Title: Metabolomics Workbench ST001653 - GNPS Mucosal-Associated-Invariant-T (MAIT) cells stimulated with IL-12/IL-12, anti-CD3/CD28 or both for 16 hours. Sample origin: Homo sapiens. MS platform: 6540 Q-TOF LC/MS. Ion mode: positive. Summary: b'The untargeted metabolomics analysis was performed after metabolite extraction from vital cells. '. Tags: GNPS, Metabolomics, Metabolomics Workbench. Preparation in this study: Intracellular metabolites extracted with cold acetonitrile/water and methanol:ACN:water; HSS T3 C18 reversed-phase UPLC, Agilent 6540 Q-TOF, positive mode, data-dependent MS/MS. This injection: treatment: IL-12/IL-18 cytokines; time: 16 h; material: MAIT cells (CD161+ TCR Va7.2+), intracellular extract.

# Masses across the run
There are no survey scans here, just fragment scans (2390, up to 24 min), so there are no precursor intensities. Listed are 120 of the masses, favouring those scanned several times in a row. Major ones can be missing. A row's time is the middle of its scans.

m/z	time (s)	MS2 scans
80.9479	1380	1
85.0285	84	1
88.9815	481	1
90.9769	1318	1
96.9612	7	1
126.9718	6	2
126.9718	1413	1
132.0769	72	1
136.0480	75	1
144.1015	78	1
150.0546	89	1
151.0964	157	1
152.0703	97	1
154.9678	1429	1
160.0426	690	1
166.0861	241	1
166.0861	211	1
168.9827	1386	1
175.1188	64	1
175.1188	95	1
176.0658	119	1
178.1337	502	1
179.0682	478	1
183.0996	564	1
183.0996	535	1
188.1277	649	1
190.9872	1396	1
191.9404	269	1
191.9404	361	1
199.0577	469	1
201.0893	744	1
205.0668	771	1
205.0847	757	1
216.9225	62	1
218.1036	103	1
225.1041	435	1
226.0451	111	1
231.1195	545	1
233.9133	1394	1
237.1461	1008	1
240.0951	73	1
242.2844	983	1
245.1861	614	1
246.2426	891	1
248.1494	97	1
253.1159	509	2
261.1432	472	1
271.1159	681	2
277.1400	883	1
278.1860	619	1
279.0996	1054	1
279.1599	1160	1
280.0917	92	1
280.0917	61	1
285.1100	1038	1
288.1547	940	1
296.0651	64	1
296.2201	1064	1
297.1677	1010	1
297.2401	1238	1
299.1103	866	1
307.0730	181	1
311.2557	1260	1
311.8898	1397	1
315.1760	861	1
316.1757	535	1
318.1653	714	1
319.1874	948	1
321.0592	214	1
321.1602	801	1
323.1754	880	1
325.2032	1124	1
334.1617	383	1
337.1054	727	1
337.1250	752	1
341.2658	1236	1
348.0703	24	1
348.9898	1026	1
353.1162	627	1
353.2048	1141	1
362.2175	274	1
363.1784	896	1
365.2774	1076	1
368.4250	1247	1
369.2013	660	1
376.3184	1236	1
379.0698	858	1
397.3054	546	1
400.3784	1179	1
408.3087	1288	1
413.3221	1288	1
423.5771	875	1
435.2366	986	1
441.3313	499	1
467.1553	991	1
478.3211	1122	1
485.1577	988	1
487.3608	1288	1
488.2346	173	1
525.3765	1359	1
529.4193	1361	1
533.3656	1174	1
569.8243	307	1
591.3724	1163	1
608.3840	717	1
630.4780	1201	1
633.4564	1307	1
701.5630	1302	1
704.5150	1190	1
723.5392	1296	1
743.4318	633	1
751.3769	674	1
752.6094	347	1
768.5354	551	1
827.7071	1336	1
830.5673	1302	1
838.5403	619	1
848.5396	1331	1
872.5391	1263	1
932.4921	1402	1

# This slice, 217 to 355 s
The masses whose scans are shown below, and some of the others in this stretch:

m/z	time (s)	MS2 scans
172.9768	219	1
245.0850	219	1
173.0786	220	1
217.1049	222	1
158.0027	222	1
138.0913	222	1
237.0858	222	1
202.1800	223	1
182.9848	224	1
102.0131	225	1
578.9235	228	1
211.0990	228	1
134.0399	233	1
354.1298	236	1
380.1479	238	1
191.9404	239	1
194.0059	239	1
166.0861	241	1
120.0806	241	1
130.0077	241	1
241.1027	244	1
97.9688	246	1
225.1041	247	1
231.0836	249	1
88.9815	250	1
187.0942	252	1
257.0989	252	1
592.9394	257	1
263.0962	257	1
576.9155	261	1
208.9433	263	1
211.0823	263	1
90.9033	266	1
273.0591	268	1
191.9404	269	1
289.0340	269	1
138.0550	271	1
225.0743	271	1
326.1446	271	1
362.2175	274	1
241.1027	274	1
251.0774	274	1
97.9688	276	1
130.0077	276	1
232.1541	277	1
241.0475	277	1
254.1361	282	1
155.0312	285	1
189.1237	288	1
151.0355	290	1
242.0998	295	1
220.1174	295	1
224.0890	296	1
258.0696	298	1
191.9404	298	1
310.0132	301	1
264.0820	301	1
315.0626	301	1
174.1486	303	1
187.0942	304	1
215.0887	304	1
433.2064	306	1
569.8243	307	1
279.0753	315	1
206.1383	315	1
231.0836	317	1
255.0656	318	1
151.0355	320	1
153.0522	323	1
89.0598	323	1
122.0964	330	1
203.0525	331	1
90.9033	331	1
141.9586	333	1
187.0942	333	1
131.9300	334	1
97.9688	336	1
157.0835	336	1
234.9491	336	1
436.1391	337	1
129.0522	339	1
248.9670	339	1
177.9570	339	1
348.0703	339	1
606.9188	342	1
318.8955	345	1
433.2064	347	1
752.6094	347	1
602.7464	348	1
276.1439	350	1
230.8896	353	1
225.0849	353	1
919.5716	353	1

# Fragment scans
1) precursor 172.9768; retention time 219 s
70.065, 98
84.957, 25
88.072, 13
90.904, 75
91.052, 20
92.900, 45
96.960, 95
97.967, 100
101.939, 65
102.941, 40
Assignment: Likely inorganic or metal-containing ion. Estimated probability 0.65.

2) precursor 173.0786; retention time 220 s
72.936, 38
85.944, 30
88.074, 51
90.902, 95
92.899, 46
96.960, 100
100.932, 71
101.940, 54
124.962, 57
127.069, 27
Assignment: Likely inorganic or metal-containing ion. A better scan would help confirm this. Estimated probability 0.78.

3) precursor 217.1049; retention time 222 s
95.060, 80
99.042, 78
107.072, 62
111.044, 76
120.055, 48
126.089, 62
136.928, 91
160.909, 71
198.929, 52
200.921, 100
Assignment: Fragments with one fitting formula: 120.055 C6H6N3+, 95.060 C5H7N2+. Formula: undetermined. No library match.

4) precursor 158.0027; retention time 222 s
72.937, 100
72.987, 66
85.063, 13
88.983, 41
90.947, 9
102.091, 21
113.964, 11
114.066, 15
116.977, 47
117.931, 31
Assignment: Likely inorganic or metal-containing ion. Estimated probability 0.65.

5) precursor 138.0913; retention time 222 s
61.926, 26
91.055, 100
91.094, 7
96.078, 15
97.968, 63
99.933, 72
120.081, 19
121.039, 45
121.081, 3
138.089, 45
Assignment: Likely formula C8H11NO ([M+H]+, ion C8H12NO+). Much of the strong signal is not assigned to this ion.

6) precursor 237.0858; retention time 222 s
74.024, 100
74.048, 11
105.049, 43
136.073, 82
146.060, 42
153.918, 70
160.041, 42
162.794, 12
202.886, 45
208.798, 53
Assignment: Best ion formula, uncertain: C11H13N2O4+. A better scan would help confirm this. Much of the strong signal is not assigned to this ion.

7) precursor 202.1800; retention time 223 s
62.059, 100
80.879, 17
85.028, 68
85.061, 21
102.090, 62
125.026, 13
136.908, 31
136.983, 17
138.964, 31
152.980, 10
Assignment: [M+H]+ of C11H23NO2, probably 4-Hydroxy-1-(2-hydroxyethyl)-2,2,6,6-tetramethylpiperidine, CC1(C)CC(O)CC(C)(C)N1CCO. Estimated probability 0.81.
Fragment ions: 102.090 = C5H12NO+ loss of C6H12O | 85.028 = C4H5O2+ | 62.059 = C2H8NO+ loss of C9H16O
Chance of each structure for C11H23NO2 [M+H]+: 4-Hydroxy-1-(2-hydroxyethyl)-2,2,6,6-tetramethylpiperidine, CC1(C)CC(O)CC(C)(C)N1CCO (81%) | none of these (19%)

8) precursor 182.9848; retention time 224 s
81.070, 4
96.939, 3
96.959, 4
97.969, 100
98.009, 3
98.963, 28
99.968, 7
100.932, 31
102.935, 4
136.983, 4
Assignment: Likely inorganic or metal-containing ion. Estimated probability 0.80.

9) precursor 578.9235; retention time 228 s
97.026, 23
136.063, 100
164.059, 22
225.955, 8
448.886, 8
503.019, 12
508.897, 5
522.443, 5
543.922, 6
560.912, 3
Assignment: Candidate ion formulas, none certain: C17H12BrF3KN2O10+, score 0.12. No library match.

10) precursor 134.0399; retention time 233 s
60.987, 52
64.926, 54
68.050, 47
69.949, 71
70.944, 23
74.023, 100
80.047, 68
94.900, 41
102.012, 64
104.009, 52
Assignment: Formula: undetermined. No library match.

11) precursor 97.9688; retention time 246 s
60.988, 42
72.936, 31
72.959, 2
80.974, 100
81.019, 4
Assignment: Likely inorganic or metal-containing ion. A better scan would help confirm this. Estimated probability 0.77.

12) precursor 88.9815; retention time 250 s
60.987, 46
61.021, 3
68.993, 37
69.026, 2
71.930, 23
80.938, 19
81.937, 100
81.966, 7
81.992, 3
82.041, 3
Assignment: Likely inorganic or metal-containing ion. Estimated probability 0.80.

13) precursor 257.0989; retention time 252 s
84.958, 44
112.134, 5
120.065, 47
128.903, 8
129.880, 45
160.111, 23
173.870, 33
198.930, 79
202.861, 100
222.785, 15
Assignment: Fragments with one fitting formula: 120.065 C4H10NO3+. Formula: undetermined. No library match.

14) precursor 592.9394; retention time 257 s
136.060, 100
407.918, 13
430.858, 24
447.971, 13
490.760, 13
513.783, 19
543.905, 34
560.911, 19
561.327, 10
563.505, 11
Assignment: Likely inorganic or metal-containing ion. Estimated probability 0.65.

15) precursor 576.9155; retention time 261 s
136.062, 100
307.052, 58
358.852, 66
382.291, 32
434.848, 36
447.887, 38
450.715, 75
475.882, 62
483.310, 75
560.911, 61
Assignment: Likely inorganic or metal-containing ion. Estimated probability 0.65.

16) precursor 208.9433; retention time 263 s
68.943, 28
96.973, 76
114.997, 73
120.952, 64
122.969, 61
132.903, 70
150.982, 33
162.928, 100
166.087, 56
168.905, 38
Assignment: Likely inorganic or metal-containing ion. Estimated probability 0.65.

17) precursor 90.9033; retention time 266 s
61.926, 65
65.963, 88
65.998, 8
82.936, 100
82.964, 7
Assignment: Likely inorganic or metal-containing ion. Estimated probability 0.65.

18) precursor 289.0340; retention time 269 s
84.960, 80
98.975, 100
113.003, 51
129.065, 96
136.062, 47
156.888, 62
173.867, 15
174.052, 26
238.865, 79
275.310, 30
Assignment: Neutral losses: C6H8O6 to 113.003. Fragments with one fitting formula: 129.065 C5H9N2O2+. Formula: undetermined. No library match.

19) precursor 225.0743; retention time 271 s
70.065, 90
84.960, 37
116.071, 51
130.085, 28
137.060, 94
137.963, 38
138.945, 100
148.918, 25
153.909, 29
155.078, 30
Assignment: Fragments with one fitting formula: 116.071 C5H10NO2+, 70.065 C4H8N+. Commonly read as 70.065 (proline immonium), though other structures fit. Formula: undetermined. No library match.

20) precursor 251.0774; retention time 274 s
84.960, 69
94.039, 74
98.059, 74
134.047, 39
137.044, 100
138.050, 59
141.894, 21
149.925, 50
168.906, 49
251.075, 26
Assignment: Fragments with one fitting formula: 94.039 C4H4N3+. Candidate ion formulas, none certain: C10H11N4O4+, score 0.25. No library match.

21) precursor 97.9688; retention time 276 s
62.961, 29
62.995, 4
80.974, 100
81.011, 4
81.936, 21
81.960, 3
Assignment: Likely inorganic or metal-containing ion. Estimated probability 0.80.

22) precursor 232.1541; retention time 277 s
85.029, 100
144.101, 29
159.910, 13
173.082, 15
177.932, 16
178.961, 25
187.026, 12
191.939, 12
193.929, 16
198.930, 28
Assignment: CAR 4:0, C11H21NO4, [M+H]+; acylcarnitine by its class-specific fragments.
Fragment ions: 173.082 = C8H13O4+ loss of C3H9N | 144.101 = C7H14NO2+ loss of C4H8O2 | 85.029 = C4H5O2+ loss of C7H17NO2

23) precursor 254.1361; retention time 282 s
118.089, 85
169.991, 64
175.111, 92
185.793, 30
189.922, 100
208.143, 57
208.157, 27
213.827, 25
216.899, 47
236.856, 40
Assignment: Composition C11H21NNaO4+; not identified further. Another ion of the same compound would help confirm this. Much of the strong signal is not assigned to this ion.

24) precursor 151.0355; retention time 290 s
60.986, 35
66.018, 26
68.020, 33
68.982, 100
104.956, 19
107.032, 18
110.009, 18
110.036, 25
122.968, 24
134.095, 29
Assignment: Formula: undetermined. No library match.

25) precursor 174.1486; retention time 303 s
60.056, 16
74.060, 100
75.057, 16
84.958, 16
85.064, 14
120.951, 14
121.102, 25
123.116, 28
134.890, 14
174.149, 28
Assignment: Likely formula C9H19NO2 ([M+H]+, ion C9H20NO2+).

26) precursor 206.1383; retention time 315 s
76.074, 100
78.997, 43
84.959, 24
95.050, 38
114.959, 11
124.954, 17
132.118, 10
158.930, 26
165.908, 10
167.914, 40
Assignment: Best ion formula, uncertain: C9H20NO4+. Much of the strong signal is not assigned to this ion.

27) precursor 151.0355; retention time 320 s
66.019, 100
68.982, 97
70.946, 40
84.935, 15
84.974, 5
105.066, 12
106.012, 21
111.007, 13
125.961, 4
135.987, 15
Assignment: Formula: undetermined. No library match.

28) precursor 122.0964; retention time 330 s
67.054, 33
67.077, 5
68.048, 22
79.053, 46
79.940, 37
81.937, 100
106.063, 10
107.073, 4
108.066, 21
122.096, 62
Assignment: Composition C8H12N+; not identified further. Much of the strong signal is not assigned to this ion.

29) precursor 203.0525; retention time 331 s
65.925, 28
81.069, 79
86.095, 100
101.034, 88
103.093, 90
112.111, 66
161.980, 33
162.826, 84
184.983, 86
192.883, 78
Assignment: Fragments with one fitting formula: 101.034 C3H5N2O2+. Formula: undetermined. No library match.

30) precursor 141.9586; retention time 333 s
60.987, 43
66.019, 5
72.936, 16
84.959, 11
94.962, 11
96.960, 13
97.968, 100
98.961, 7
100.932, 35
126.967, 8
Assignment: Likely inorganic or metal-containing ion. Estimated probability 0.80.

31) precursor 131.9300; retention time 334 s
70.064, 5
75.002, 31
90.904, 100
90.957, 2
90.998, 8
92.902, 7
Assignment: Likely inorganic or metal-containing ion. Estimated probability 0.80.

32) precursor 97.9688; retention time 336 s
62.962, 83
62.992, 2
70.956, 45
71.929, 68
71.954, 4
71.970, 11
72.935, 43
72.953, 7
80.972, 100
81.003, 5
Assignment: Likely inorganic or metal-containing ion. A better scan would help confirm this. Estimated probability 0.78.

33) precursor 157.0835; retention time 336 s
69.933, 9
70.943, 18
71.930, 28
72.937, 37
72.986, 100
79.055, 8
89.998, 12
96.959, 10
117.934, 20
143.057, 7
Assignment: Likely inorganic or metal-containing ion. A better scan would help confirm this. Estimated probability 0.74.

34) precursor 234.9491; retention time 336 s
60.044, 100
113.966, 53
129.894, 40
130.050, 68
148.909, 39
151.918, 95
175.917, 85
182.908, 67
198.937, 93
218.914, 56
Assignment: Likely inorganic or metal-containing ion. Estimated probability 0.65.

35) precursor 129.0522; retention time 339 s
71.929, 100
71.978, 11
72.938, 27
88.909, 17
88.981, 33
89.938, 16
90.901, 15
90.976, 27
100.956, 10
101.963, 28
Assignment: Likely inorganic or metal-containing ion. A better scan would help confirm this. Estimated probability 0.78.

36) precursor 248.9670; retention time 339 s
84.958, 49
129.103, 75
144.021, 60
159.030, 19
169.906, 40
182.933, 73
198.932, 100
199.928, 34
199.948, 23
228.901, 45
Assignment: Likely inorganic or metal-containing ion. Estimated probability 0.65.

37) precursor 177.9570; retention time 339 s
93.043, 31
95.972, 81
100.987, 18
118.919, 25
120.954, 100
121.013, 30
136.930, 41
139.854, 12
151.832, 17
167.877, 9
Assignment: Likely inorganic or metal-containing ion. Estimated probability 0.65.

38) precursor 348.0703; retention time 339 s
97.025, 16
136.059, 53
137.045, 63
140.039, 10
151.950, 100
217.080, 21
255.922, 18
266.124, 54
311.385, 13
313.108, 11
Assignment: [M+H]+ of C10H14N5O7P; a weak lead is adenosine 5'-monophosphate, Nc1ncnc2c1ncn2C1OC(COP(=O)(O)O)C(O)C1O or something close to it.

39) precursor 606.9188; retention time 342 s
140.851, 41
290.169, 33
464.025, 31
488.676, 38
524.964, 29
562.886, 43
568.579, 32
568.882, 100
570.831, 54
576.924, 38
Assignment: Likely inorganic or metal-containing ion. Estimated probability 0.65.

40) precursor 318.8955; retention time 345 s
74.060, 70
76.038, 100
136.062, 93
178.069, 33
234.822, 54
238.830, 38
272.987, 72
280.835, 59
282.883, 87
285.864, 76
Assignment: Fragments with one fitting formula: 74.060 C3H8NO+. Formula: undetermined. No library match.

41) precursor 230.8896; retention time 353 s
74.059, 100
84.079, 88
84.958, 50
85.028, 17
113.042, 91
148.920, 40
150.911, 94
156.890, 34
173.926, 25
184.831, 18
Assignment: Neutral losses: C2H2O3 to 156.890. Formula: undetermined. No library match.

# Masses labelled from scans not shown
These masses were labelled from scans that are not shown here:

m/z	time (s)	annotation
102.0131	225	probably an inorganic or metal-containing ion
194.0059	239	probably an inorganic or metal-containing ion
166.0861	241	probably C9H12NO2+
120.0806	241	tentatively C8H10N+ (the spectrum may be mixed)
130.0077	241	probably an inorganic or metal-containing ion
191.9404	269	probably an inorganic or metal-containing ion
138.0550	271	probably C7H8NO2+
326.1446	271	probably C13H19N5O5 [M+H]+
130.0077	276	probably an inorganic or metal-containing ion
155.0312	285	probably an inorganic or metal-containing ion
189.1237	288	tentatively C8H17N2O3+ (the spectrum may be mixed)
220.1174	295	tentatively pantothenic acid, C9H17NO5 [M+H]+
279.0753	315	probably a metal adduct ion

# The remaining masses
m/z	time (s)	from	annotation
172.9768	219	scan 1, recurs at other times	probably an inorganic or metal-containing ion (perhaps background, or a peak's tail)
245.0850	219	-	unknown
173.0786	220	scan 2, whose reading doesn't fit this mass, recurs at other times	unknown (perhaps background, or a peak's tail)
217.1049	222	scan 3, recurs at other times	unknown (perhaps background, or a peak's tail)
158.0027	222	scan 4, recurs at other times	probably an inorganic or metal-containing ion (perhaps background, or a peak's tail)
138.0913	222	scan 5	probably C8H11NO [M+H]+ (the spectrum may be mixed)
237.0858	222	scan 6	tentatively C11H13N2O4+ (the spectrum may be mixed)
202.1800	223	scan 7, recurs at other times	likely 4-Hydroxy-1-(2-hydroxyethyl)-2,2,6,6-tetramethylpiperidine, C11H23NO2 [M+H]+, usually a lab contaminant (perhaps background, or a peak's tail)
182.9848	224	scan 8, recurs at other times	probably an inorganic or metal-containing ion (perhaps background, or a peak's tail)
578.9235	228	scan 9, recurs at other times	unknown (perhaps background, or a peak's tail)
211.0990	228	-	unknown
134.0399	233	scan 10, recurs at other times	unknown (perhaps background, or a peak's tail)
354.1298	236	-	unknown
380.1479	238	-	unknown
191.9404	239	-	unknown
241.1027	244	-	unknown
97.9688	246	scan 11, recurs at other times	probably an inorganic or metal-containing ion (perhaps background, or a peak's tail)
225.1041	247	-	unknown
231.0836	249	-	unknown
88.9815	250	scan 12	probably an inorganic or metal-containing ion
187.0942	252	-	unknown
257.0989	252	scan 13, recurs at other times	unknown (perhaps background, or a peak's tail)
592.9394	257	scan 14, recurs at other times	probably an inorganic or metal-containing ion (perhaps background, or a peak's tail)
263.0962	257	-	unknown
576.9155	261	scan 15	probably an inorganic or metal-containing ion
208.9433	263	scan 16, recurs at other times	probably an inorganic or metal-containing ion (perhaps background, or a peak's tail)
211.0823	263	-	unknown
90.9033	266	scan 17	probably an inorganic or metal-containing ion
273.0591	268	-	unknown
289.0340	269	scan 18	unknown
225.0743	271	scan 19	unknown
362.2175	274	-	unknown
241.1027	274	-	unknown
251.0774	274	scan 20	unknown
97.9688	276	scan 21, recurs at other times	probably an inorganic or metal-containing ion (perhaps background, or a peak's tail)
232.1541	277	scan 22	CAR 4:0, C11H21NO4 [M+H]+
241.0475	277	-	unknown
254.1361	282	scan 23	probably C11H21NNaO4+ (the spectrum may be mixed)
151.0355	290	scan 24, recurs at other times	unknown (perhaps background, or a peak's tail)
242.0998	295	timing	probably [M+Na]+ of the molecule that gives 220.1174 (tentatively pantothenic acid)
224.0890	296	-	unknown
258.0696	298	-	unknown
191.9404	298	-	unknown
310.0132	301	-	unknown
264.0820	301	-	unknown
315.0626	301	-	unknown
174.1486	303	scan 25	probably C9H19NO2 [M+H]+
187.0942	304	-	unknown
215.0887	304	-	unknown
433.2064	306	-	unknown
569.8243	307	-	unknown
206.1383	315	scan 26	tentatively C9H20NO4+ (the spectrum may be mixed)
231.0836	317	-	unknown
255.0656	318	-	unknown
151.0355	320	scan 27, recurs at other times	unknown (perhaps background, or a peak's tail)
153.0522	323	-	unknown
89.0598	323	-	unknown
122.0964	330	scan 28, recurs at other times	probably C8H12N+ (the spectrum may be mixed) (perhaps background, or a peak's tail)
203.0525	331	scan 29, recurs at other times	unknown (perhaps background, or a peak's tail)
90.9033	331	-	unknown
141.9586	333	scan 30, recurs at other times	probably an inorganic or metal-containing ion (perhaps background, or a peak's tail)
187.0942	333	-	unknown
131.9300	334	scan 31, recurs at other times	probably an inorganic or metal-containing ion (perhaps background, or a peak's tail)
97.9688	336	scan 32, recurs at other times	probably an inorganic or metal-containing ion (perhaps background, or a peak's tail)
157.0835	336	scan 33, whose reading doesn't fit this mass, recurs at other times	unknown (perhaps background, or a peak's tail)
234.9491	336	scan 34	probably an inorganic or metal-containing ion
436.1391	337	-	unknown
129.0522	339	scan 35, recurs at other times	probably an inorganic or metal-containing ion (perhaps background, or a peak's tail)
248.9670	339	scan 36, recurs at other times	probably an inorganic or metal-containing ion (perhaps background, or a peak's tail)
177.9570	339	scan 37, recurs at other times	probably an inorganic or metal-containing ion (perhaps background, or a peak's tail)
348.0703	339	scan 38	tentatively adenosine 5'-monophosphate or an isomer, C10H14N5O7P [M+H]+
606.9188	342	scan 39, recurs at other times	probably an inorganic or metal-containing ion (perhaps background, or a peak's tail)
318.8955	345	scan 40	unknown
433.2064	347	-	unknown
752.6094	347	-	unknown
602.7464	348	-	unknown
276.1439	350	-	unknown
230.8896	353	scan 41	unknown
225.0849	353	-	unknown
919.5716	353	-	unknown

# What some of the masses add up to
- At 295 s, 2 masses probably come from one molecule, tentatively pantothenic acid (C9H17NO5): 220.1174 [M+H]+ and 242.0998 [M+Na]+.